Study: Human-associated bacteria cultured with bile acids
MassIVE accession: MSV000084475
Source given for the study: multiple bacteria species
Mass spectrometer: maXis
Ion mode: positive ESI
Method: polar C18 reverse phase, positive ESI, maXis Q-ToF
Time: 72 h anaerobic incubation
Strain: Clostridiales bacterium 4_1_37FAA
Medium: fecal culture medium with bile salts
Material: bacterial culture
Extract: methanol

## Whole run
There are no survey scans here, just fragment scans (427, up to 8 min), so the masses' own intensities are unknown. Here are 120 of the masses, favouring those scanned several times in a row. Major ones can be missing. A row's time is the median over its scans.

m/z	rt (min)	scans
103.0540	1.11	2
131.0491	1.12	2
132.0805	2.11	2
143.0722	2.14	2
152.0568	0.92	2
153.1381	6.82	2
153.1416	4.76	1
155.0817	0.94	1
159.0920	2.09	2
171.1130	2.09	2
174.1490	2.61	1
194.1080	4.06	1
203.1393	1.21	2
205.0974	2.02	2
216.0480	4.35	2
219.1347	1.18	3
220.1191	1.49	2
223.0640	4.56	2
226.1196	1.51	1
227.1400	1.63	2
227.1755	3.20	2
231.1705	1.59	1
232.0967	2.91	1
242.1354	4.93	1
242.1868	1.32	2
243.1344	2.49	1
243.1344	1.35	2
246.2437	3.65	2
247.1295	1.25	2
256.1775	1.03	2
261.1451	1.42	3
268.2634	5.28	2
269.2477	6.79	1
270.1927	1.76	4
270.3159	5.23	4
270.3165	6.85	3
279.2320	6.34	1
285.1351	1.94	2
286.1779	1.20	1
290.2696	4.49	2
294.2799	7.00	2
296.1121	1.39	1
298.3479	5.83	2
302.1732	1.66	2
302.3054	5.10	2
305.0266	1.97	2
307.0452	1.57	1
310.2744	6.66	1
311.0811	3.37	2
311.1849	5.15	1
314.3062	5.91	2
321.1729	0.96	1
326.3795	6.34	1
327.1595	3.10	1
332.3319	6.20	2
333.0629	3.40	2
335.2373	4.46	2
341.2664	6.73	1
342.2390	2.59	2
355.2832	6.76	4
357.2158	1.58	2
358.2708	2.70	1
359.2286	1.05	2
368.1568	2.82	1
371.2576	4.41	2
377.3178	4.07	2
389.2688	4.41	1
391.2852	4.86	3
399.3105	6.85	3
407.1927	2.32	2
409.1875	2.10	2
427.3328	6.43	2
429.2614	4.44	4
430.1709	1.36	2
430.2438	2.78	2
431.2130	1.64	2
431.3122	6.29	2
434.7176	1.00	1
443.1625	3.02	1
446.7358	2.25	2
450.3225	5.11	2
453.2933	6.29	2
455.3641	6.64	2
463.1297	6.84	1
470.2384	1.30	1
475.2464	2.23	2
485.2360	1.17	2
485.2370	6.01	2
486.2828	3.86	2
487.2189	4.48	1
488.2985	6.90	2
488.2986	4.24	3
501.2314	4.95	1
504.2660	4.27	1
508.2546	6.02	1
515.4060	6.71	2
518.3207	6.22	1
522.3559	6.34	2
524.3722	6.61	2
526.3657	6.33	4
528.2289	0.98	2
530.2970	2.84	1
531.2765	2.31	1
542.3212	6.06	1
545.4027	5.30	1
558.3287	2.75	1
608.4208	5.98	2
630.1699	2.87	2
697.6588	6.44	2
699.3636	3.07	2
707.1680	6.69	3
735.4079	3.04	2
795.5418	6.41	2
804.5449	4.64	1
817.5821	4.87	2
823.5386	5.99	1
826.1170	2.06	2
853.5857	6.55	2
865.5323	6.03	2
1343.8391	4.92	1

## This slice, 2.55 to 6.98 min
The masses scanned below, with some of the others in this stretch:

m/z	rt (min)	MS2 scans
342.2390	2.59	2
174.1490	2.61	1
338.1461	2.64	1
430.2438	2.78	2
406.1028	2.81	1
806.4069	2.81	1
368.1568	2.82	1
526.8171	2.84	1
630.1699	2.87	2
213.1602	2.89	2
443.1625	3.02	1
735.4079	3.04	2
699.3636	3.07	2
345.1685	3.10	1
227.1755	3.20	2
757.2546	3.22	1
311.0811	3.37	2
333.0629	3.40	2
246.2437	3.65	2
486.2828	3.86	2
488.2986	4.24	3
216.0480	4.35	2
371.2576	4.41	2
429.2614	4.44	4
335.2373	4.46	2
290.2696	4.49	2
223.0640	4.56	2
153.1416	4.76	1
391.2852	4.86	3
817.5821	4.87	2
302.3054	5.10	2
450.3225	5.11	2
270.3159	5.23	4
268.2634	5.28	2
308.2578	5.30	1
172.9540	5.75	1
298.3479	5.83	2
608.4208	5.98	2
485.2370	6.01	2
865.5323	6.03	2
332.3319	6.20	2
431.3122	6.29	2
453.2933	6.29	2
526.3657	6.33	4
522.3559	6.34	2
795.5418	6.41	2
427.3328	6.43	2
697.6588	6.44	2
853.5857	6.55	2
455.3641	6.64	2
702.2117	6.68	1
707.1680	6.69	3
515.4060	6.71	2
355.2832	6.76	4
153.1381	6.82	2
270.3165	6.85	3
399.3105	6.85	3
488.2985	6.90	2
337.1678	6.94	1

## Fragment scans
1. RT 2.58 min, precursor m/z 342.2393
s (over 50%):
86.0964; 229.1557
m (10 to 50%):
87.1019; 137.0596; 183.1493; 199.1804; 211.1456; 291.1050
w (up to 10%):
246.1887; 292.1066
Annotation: Composition C17H32N3O4+; not identified further.

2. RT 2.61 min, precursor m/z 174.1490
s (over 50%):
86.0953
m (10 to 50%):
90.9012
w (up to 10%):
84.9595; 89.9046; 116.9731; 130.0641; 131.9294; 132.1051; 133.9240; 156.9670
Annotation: Composition C9H20NO2+; not identified further. This scan alone may not settle the call.

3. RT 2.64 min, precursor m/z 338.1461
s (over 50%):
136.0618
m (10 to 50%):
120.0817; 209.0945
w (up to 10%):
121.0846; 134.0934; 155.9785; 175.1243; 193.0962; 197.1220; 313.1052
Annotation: Ion formula probably C14H20N5O5+. Likely class: Purine nucleosides.
Possible structures for C14H19N5O5 [M+H]+ (probability):
- CCCC(=O)OC1C(O)C(CO)OC1n1cnc2c(N)ncnc21, p=10%
- CCCC(=O)OCC1OC(n2cnc3c(N)ncnc32)C(O)C1O, p=8%
- CCOC(=O)CCC1OC(n2cnc3c(N)ncnc32)C(O)C1O, p=3%
- none of these, p=79%
Peak assignments:
- 209.0945 = C13H11N3+•
- 136.0618 = C5H6N5+
- 120.0817 = C8H10N+

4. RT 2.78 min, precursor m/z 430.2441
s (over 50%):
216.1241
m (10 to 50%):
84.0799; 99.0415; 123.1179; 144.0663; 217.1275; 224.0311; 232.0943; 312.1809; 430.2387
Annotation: Ion formula probably C21H36NO8+.

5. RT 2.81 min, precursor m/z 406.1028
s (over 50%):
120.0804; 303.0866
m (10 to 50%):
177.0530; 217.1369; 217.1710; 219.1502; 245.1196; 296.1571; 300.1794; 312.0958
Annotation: Low-mass fragments fit 120.0804 C8H10N+.

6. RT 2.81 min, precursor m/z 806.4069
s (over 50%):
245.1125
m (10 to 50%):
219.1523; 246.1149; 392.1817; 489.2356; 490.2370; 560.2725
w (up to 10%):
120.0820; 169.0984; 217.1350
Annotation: Tentatively CC(NC(=O)C(NC(=O)C(N)Cc1ccccc1)C(C)C)C(=O)N1CCCC1C(=O)NC(Cc1ccccc1)C(=O)N1CCCC1C(=O)NC(CCC(=O)O)C(=O)O or a related isomer (C41H55N7O10, [M+H]+). Likely class: Carboxylic acids and derivatives.
Peak assignments:
- 560.2725 = C27H38N5O8+
- 245.1125 = C10H17N2O5+

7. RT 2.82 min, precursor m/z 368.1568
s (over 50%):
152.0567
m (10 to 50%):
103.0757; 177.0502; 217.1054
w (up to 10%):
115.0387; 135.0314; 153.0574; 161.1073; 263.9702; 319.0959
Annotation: Ion formula probably C15H22N5O6+.
Possible structures for C15H21N5O6 [M+H]+ (probability):
- CCCCC(=O)OC1C(O)C(CO)OC1n1cnc2c(=O)[nH]c(N)nc21, p=5%
- COC1C(O)C(CO)OC1n1cnc2c(=O)[nH]c(NC(=O)C(C)C)nc21, p=5%
- CCC(=O)OCC(COC(=O)CC)OCn1cnc2c(=O)[nH]c(N)nc21, p=5%
- none of these, p=85%
Peak assignments:
- 177.0502 = C5H9N2O5+
- 161.1073 = C10H13N2+
- 152.0567 = C5H6N5O+
- 115.0387 = C5H7O3+
- 103.0757 = C5H11O2+

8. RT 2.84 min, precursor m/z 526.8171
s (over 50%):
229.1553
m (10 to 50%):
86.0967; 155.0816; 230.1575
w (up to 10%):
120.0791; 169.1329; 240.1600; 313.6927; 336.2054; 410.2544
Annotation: Low-mass fragments fit 155.0816 C7H11N2O2+, 86.0967 C5H12N+.

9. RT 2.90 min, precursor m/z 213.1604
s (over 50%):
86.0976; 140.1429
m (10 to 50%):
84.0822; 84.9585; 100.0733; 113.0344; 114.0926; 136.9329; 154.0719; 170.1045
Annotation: Ion formula probably C11H21N2O2+.

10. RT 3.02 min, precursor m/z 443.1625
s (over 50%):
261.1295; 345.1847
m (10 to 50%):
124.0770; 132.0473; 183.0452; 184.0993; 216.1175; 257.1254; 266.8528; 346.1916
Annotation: Neutral losses: H3PO4 to 345.1847.

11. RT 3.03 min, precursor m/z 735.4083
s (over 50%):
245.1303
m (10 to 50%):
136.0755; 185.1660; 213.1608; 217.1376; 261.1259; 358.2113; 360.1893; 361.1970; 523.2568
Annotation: Ion formula probably C39H55N6O8+.
Possible structures for C39H54N6O8 [M+H]+ (probability):
- CC(C)CC(N)C(=O)NC(C(=O)NC(Cc1ccc(O)cc1)C(=O)N1CCCC1C(=O)NC(Cc1ccccc1)C(=O)N1CCCC1C(=O)O)C(C)C, p=18%
- CCC(C)C(NC(=O)C(Cc1ccccc1)NC(=O)C1CCCN1C(=O)C(N)Cc1ccc(O)cc1)C(=O)NC(C(=O)N1CCCC1C(=O)O)C(C)C (in silico), p=12%
- CC(C)CC(NC(=O)C1CCCN1C(=O)C(NC(=O)C(N)Cc1ccc(O)cc1)C(C)C)C(=O)NC(Cc1ccccc1)C(=O)N1CCCC1C(=O)O, p=4%
- none of these, p=66%
Peak assignments:
- 261.1259 = C17H15N3+•
- 136.0755 = C8H10NO+

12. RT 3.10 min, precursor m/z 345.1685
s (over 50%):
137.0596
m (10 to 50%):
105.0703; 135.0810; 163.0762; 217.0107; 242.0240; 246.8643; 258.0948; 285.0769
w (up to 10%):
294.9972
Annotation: Composition C20H25O5+; not identified further. This scan alone may not settle the call.
Possible structures (probability):
- Secoisolariciresinol, COc1cc(CC(CO)C(CO)Cc2ccc(O)c(OC)c2)ccc1O as [M+H-H2O]+, p=21%
- 3,4-Divanillyltetrahydrofuran, COc1cc(CC2COCC2Cc2ccc(O)c(OC)c2)ccc1O as [M+H]+, p=11%
- C=CCC1CC2(C(C)Cc3ccc(OC)c(O)c3)OCOC2=CC1=O as [M+H]+, p=3%
- none of these, p=65%
Peak assignments:
- 163.0762 = C10H11O2+
- 137.0596 = C8H9O2+
- 135.0810 = C9H11O+
- 105.0703 = C8H9+

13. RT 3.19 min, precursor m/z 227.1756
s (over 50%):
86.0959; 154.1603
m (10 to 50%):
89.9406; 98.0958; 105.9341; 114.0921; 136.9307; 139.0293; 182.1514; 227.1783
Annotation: Composition C12H23N2O2+; not identified further.

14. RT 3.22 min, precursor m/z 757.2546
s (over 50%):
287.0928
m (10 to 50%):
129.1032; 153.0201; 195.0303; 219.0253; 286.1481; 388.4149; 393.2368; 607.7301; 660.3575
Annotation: Unknown.

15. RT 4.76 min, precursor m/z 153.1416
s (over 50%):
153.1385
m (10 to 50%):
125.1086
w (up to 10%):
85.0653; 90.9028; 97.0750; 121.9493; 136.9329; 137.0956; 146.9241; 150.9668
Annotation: Not annotated.

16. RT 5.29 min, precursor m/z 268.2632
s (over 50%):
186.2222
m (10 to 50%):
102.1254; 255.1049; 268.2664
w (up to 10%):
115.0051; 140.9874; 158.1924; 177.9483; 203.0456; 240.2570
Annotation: Ion formula probably C17H34NO+. This scan alone may not settle the call.
Peak assignments:
- 268.2664 = C17H34NO+ precursor
- 186.2222 = C12H28N+ (C5H6O lost)

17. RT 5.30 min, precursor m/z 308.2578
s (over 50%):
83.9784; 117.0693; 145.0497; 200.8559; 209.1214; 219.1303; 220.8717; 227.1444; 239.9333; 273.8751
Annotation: Ion formula probably C17H35NNaO2+. This ion alone may not settle the call. Some main peaks are unassigned, so the spectrum may be mixed.

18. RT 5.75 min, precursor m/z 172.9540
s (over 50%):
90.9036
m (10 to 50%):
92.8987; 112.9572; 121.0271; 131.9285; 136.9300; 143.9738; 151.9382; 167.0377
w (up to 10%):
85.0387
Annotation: Reads as inorganic or metal-containing ion.

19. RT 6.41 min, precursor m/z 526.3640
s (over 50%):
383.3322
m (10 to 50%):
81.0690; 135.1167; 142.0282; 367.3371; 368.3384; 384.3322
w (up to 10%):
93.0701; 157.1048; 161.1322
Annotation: Low-mass fragments fit 161.1322 C12H17+, 135.1167 C10H15+, 93.0701 C7H9+.

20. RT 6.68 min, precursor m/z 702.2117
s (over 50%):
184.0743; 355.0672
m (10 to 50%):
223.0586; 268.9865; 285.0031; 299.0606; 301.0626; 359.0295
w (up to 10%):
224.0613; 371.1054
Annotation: Reads as siloxane background ion. This scan alone may not settle the call.

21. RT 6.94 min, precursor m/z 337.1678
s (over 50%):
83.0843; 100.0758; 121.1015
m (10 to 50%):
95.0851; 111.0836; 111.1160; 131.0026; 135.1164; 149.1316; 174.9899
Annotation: Low-mass fragments fit 135.1164 C10H15+, 121.1015 C9H13+, 100.0758 C5H10NO+, 95.0851 C7H11+.

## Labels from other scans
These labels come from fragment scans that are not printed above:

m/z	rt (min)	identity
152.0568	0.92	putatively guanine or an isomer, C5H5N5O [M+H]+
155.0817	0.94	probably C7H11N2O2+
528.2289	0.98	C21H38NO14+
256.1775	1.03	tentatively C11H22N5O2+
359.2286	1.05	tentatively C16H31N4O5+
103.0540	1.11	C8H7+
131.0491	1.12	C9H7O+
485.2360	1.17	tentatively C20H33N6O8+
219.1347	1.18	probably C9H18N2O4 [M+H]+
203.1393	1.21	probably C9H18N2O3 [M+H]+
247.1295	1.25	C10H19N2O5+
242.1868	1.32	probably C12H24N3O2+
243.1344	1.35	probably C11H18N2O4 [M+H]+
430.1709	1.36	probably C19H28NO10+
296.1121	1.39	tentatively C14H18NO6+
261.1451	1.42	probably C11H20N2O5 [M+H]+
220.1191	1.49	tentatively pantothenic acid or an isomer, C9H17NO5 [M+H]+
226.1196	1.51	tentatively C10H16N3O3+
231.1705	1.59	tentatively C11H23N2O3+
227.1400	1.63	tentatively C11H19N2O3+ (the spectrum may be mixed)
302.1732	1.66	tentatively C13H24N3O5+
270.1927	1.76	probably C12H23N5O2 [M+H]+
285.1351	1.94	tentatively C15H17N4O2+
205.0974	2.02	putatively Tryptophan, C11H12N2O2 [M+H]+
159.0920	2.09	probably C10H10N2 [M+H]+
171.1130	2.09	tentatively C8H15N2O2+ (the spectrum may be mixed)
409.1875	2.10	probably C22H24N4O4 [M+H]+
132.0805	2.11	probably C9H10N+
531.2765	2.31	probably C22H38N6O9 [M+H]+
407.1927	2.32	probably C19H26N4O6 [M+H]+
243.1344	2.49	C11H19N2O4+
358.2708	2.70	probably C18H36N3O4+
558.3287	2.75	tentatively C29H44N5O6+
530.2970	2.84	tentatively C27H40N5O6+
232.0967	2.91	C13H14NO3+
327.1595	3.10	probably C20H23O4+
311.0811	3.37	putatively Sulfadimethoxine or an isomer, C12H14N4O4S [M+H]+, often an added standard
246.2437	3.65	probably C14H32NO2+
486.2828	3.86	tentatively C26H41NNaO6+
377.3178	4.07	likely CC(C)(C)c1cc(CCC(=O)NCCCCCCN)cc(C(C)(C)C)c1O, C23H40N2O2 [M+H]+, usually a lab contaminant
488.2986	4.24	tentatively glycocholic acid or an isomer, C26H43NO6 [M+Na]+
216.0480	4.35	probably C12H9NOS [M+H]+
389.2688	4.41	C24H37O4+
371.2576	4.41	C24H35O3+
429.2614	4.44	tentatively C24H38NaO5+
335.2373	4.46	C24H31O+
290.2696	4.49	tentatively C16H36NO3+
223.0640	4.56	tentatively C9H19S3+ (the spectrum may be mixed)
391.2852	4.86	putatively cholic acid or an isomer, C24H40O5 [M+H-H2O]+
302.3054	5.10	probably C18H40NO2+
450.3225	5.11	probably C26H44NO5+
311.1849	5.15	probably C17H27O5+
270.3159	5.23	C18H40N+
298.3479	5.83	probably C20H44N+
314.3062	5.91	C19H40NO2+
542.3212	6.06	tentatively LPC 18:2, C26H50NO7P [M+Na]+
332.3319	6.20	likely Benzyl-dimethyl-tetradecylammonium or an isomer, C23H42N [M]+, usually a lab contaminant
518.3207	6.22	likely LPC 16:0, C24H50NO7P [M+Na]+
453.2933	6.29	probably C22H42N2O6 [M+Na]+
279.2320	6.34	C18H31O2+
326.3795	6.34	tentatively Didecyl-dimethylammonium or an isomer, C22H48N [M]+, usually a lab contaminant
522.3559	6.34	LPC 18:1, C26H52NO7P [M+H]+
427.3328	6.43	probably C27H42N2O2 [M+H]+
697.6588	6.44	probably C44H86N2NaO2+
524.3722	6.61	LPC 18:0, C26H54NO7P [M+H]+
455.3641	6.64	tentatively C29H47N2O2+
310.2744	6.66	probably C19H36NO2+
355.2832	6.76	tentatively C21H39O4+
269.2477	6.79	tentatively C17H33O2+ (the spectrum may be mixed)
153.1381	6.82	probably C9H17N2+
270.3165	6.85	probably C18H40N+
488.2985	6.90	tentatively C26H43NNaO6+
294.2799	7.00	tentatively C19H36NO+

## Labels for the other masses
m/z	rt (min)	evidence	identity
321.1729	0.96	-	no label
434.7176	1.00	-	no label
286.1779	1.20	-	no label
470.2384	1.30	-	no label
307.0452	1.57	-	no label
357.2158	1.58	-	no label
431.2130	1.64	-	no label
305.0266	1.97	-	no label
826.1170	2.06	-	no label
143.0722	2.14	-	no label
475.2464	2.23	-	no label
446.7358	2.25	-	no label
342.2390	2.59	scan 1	probably C17H32N3O4+
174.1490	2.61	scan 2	probably C9H20NO2+
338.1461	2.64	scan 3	tentatively C14H20N5O5+
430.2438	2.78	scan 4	tentatively C21H36NO8+
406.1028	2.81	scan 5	no label
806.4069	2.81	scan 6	tentatively CC(NC(=O)C(NC(=O)C(N)Cc1ccccc1)C(C)C)C(=O)N1CCCC1C(=O)NC(Cc1ccccc1)C(=O)N1CCCC1C(=O)NC(CCC(=O)O)C(=O)O or an isomer, C41H55N7O10 [M+H]+
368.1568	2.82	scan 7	tentatively C15H22N5O6+
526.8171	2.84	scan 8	no label
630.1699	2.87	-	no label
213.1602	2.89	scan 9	tentatively C11H21N2O2+
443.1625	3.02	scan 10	no label
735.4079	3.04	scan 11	tentatively C39H55N6O8+
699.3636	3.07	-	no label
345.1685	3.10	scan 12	probably C20H25O5+
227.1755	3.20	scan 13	probably C12H23N2O2+
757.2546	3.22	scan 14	no label
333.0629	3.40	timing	probably [M+Na]+ of the molecule that gives 311.0811 (putatively Sulfadimethoxine or an isomer), often an added standard
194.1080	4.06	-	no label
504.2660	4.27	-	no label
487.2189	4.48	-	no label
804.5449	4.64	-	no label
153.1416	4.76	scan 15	no label
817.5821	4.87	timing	probably [2M+H]+ of the molecule that gives 391.2852 (putatively cholic acid or an isomer)
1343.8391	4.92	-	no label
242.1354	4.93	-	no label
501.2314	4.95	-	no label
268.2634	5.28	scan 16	tentatively C17H34NO+
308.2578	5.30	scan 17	tentatively C17H35NNaO2+ (the spectrum may be mixed)
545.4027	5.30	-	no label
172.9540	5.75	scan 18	probably an inorganic or metal-containing ion
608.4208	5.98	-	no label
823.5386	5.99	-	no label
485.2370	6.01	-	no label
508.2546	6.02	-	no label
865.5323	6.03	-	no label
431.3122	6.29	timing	probably [M+H]+ of the molecule that gives 453.2933 (C22H42N2O6)
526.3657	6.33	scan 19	no label
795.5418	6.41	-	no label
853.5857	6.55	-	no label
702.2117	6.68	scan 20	probably a siloxane background ion
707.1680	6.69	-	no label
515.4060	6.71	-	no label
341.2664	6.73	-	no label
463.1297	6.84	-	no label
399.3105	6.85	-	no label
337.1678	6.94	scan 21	no label

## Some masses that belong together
- At 3.37 min, 2 masses probably come from one molecule, putatively Sulfadimethoxine or an isomer (C12H14N4O4S), often an added standard: 311.0811 [M+H]+ and 333.0629 [M+Na]+.
- At 4.86 min, 2 masses probably come from one molecule, putatively cholic acid or an isomer (C24H40O5): 391.2852 [M+H-H2O]+ and 817.5821 [2M+H]+.
- At 6.29 min, 2 masses probably come from one molecule, C22H42N2O6: 453.2933 [M+Na]+ and 431.3122 [M+H]+.